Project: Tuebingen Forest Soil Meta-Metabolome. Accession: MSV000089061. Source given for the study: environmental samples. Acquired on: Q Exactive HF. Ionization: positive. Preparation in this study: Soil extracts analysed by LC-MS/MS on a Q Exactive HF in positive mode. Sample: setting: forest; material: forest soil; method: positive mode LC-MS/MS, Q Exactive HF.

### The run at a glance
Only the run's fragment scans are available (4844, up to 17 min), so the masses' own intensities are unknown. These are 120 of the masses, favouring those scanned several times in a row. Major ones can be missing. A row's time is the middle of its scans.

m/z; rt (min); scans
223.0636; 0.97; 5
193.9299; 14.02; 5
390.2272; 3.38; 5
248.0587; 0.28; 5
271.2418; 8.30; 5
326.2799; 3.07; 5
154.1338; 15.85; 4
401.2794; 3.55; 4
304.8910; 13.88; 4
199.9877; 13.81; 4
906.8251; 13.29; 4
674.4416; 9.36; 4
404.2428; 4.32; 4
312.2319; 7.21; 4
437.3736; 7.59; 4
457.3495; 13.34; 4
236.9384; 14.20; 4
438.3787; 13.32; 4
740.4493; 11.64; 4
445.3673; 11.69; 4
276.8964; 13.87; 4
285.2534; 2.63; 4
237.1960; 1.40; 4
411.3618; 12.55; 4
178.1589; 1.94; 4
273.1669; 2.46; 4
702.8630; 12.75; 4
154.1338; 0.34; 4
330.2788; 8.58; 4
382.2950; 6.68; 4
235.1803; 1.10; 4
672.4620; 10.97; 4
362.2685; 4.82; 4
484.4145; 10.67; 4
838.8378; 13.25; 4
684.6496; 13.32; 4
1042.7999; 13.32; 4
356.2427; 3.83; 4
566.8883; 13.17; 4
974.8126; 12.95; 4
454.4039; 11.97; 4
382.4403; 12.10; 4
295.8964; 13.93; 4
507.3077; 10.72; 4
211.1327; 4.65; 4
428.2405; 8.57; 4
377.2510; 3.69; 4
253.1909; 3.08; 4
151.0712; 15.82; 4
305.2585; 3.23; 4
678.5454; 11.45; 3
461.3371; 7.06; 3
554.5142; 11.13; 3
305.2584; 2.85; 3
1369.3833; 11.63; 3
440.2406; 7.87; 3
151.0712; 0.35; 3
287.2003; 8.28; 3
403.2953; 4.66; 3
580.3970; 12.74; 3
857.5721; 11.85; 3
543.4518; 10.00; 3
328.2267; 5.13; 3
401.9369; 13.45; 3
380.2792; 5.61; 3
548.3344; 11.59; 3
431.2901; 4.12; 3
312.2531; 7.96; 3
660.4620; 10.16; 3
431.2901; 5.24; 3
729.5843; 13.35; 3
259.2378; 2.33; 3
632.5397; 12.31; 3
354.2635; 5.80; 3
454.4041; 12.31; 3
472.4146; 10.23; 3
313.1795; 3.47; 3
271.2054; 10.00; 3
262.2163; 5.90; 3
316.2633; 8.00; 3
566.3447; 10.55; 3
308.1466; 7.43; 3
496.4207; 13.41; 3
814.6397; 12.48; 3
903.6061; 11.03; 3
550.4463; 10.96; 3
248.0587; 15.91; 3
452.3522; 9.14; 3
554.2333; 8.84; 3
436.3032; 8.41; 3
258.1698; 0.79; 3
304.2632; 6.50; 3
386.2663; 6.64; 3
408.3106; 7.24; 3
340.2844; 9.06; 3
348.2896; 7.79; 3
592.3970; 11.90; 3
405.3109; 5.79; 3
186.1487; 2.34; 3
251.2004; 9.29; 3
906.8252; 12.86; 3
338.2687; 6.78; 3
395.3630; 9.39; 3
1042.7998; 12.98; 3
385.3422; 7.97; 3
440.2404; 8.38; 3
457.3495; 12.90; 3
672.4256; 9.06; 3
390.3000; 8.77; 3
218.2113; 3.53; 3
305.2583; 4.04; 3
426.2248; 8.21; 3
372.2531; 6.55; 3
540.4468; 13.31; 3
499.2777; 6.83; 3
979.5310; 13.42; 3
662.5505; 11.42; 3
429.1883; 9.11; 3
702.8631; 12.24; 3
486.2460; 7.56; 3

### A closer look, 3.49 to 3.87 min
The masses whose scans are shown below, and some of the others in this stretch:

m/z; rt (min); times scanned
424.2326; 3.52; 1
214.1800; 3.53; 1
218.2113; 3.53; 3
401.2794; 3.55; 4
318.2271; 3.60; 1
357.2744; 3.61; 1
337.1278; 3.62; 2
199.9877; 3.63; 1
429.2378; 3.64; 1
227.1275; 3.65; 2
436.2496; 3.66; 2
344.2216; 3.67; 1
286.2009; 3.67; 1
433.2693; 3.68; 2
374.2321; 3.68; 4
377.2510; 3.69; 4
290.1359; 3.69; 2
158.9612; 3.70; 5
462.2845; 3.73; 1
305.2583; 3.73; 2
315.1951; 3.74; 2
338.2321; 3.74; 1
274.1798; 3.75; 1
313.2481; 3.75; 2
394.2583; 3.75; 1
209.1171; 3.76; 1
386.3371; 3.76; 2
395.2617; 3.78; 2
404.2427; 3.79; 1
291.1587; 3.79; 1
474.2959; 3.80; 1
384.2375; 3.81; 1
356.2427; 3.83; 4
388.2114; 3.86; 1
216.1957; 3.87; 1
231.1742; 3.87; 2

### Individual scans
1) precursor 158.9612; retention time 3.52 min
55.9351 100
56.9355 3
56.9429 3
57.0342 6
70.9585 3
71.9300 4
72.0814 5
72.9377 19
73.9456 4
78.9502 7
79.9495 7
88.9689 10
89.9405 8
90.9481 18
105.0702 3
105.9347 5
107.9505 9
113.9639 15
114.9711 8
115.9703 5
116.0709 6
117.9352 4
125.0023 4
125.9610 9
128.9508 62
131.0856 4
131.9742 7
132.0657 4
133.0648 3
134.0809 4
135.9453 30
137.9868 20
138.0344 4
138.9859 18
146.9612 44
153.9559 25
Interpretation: Reads as inorganic or metal-containing ion. (p = 0.80)

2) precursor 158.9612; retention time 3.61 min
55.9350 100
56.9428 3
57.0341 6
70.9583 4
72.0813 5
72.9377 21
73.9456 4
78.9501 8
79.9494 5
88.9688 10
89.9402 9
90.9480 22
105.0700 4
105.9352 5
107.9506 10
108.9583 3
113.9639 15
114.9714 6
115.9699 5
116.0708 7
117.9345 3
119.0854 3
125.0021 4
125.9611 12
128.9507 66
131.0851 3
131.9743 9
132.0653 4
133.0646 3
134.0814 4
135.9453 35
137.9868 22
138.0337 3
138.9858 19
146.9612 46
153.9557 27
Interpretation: Reads as inorganic or metal-containing ion. (p = 0.80)

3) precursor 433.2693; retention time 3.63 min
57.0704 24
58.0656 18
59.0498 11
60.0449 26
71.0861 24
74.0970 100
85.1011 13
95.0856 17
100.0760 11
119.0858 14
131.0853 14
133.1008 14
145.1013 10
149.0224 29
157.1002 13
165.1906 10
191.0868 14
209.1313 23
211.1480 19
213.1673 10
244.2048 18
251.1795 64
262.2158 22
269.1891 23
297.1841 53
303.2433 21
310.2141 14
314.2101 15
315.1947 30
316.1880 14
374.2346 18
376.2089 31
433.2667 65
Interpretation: Small ions: 119.0858 C9H11+, 95.0856 C7H11+, 85.1011 C6H13+, 58.0656 C3H8N+, 57.0704 C4H9+. Formula: undetermined. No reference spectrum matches.

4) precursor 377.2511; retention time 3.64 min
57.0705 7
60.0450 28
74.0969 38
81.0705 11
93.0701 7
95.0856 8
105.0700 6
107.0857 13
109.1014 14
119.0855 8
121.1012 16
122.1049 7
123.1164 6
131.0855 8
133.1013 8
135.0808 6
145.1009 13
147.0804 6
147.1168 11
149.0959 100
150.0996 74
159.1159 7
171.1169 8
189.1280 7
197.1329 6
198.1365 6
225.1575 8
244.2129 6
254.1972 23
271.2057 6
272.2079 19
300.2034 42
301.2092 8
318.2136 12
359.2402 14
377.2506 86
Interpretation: Losses from the precursor: H2O to 359.2402. Ion formula C22H34NO4+; adduct and structure open. The selected precursor is its M+1 isotope peak. (p = 0.94)

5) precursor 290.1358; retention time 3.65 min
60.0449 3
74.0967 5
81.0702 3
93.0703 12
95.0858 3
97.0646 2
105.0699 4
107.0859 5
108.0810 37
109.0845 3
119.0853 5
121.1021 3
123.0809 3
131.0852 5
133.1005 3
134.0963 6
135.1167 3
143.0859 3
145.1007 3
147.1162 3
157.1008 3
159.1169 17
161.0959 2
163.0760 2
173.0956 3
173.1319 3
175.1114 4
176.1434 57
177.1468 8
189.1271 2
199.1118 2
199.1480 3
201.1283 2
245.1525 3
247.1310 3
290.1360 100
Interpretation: Small ions: 134.0963 C9H12N+, 108.0810 C7H10N+, 107.0859 C8H11+, 93.0703 C7H9+, 74.0967 C4H12N+. Tentative formulas, best first: C14H21NNaO4+ 0.08. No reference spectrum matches.

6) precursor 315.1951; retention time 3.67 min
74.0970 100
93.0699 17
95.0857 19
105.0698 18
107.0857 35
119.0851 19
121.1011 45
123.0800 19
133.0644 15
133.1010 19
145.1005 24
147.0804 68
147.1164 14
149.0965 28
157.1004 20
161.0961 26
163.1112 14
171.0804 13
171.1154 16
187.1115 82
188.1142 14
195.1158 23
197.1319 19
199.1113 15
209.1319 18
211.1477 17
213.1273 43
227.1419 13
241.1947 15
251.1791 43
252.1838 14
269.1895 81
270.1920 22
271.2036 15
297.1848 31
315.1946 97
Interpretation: Losses from the precursor: H2O to 297.1848, CH2O2 to 269.1895, CH2O2 + H2O to 251.1791, C2H2O3 to 241.1947. Ion formula C20H27O3+; adduct and structure open. (p = 1.00) Class: Prenol lipids.

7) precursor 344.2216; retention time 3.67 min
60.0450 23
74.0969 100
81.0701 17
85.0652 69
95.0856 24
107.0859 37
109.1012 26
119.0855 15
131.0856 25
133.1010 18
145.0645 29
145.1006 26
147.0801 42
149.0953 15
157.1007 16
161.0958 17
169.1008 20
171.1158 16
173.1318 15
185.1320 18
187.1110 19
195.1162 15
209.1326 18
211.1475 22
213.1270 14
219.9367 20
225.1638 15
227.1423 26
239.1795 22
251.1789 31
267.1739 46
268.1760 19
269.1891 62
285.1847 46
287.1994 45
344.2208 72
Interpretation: Losses from the precursor: C2H5NO2 to 269.1891. Best ion formula, uncertain: C21H30NO3+. (p = 0.65)

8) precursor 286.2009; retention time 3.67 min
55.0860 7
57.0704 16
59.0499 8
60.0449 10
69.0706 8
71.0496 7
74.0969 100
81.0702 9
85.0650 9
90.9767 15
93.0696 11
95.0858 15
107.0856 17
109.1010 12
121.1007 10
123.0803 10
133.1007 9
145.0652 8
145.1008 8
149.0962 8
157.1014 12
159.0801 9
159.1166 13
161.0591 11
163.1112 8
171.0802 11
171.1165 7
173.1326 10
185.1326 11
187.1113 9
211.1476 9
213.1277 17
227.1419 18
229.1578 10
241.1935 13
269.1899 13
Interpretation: Best ion formula, uncertain: C15H28NO4+. (p = 0.81)

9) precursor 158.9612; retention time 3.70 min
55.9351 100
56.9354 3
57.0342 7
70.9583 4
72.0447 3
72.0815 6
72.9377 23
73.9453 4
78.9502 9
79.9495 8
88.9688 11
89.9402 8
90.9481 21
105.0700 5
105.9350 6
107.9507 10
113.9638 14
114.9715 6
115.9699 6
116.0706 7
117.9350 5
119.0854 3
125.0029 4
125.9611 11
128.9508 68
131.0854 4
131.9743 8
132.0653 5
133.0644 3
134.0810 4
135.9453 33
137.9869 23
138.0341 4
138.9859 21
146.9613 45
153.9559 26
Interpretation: Reads as inorganic or metal-containing ion. (p = 0.80)

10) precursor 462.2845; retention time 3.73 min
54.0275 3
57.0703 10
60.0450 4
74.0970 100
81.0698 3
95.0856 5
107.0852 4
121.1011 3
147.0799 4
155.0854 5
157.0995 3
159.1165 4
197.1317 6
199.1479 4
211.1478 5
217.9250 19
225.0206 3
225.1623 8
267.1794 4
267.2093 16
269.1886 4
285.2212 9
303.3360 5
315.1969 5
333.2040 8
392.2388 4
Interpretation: Best ion formula, uncertain: C26H40NO6+. (p = 0.65)

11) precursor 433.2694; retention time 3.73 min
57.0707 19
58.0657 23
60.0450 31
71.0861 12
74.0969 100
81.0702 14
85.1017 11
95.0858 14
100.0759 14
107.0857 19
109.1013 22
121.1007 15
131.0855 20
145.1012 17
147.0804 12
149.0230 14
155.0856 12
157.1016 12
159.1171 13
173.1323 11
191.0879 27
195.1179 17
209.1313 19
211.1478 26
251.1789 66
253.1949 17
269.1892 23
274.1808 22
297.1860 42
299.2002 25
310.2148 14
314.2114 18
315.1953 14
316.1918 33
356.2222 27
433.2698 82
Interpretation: Ion formula C24H37N2O5+; adduct and structure open. Another ion of the same compound would help confirm this. (p = 0.97)

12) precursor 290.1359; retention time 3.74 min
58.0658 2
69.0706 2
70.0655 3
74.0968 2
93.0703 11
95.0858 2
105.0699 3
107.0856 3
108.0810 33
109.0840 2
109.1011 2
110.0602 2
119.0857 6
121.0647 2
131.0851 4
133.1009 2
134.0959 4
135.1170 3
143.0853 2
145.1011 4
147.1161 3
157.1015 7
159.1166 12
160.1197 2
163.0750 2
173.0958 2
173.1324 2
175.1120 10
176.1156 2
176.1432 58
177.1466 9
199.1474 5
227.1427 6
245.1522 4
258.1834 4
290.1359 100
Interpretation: Small ions: 119.0857 C9H11+, 108.0810 C7H10N+, 107.0856 C8H11+, 93.0703 C7H9+. Formula: undetermined. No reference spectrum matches.

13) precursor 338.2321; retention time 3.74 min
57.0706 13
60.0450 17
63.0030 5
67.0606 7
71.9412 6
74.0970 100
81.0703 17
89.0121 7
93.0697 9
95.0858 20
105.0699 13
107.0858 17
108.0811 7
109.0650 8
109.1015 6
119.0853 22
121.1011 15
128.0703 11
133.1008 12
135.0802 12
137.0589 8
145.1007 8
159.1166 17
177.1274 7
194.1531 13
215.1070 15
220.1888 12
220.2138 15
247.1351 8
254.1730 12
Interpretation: Ion formula C19H32NO4+; adduct and structure open. (p = 1.00)

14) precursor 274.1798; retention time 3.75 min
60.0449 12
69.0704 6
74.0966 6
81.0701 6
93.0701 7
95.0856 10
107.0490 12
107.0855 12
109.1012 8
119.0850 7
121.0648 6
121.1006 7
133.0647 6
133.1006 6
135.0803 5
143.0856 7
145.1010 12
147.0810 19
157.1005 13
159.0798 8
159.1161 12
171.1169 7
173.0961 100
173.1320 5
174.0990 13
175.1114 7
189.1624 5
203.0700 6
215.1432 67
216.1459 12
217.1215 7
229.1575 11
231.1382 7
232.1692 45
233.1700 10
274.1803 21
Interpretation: Losses from the precursor: C2H2O to 232.1692, CH3NO to 229.1575. Likely formula C17H23NO2 ([M+H]+, ion C17H24NO2+). (p = 0.83)

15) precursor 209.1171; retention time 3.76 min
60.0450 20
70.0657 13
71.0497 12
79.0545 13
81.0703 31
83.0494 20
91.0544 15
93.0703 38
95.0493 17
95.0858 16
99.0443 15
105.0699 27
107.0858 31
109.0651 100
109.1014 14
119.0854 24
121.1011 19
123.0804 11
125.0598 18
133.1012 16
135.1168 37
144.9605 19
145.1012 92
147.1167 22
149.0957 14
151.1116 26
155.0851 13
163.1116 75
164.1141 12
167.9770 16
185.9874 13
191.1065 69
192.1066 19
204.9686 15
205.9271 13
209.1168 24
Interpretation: The ion is best explained as C12H17O3+.

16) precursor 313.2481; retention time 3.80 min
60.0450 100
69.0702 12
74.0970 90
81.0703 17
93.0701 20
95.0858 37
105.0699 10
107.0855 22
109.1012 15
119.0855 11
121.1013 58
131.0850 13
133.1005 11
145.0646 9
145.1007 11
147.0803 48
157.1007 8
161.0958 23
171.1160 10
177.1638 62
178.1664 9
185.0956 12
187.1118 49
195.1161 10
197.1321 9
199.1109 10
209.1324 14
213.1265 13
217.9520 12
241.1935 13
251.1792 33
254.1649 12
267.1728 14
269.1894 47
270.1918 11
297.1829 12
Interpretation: Best ion formula, uncertain: C17H33N2O3+. (p = 0.65)

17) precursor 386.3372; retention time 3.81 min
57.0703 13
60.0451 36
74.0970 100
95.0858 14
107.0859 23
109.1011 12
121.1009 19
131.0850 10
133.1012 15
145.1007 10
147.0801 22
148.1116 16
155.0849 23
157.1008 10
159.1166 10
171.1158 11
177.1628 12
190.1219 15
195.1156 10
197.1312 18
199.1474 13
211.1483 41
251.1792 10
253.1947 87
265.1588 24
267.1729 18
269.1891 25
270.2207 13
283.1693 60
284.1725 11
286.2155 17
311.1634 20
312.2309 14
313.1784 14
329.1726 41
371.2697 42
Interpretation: Small ions: 147.0801 C10H11O+, 109.1011 C8H13+, 107.0859 C8H11+, 95.0858 C7H11+, 57.0703 C4H9+. Formula: undetermined. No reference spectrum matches.

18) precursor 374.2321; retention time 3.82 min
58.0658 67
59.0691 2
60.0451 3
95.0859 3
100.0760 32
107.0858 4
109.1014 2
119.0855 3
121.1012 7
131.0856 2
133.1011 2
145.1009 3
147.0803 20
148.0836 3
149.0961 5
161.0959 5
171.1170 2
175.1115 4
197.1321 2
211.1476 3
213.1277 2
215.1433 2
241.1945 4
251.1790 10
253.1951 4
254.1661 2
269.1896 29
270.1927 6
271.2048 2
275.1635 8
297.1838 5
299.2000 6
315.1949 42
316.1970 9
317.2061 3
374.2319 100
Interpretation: Best ion formula, uncertain: C22H32NO4+. (p = 0.75)

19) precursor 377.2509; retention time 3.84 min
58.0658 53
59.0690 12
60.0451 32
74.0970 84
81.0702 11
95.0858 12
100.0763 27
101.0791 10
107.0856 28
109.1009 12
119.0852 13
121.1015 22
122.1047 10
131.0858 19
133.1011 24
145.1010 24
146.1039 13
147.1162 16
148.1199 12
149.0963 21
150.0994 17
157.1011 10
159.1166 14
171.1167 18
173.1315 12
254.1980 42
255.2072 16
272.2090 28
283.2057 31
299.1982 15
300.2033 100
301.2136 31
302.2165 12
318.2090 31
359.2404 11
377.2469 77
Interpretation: Losses from the precursor: H2O to 359.2404. Ion formula C22H34NO4+; adduct and structure open. The selected precursor is its M+1 isotope peak. (p = 0.96)

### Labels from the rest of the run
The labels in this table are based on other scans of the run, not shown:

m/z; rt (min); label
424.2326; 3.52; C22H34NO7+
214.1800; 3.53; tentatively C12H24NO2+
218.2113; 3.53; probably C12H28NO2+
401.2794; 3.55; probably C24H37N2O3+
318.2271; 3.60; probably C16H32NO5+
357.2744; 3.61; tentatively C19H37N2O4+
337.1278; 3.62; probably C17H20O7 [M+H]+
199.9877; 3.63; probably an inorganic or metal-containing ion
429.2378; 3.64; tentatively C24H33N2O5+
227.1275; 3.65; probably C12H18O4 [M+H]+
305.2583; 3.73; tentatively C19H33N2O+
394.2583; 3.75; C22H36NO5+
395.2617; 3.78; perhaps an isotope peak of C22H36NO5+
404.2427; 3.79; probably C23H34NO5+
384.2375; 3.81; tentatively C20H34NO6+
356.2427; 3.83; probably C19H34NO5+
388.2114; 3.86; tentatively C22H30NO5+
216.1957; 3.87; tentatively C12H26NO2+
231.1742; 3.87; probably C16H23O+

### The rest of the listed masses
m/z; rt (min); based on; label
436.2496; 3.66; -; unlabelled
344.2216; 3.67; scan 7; tentatively C21H30NO3+
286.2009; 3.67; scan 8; tentatively C15H28NO4+
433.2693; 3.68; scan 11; probably C24H37N2O5+
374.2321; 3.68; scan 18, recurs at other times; tentatively C22H32NO4+ (perhaps background, or a peak's tail)
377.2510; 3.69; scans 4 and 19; perhaps an isotope peak of C22H34NO4+
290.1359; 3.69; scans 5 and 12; unlabelled
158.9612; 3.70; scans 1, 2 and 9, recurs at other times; probably an inorganic or metal-containing ion (perhaps background, or a peak's tail)
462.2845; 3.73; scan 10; tentatively C26H40NO6+
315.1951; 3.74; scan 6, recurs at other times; C20H27O3+ (perhaps background, or a peak's tail)
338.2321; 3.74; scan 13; C19H32NO4+
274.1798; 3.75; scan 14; probably C17H23NO2 [M+H]+
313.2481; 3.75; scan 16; tentatively C17H33N2O3+
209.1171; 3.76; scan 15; C12H17O3+
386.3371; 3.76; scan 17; unlabelled
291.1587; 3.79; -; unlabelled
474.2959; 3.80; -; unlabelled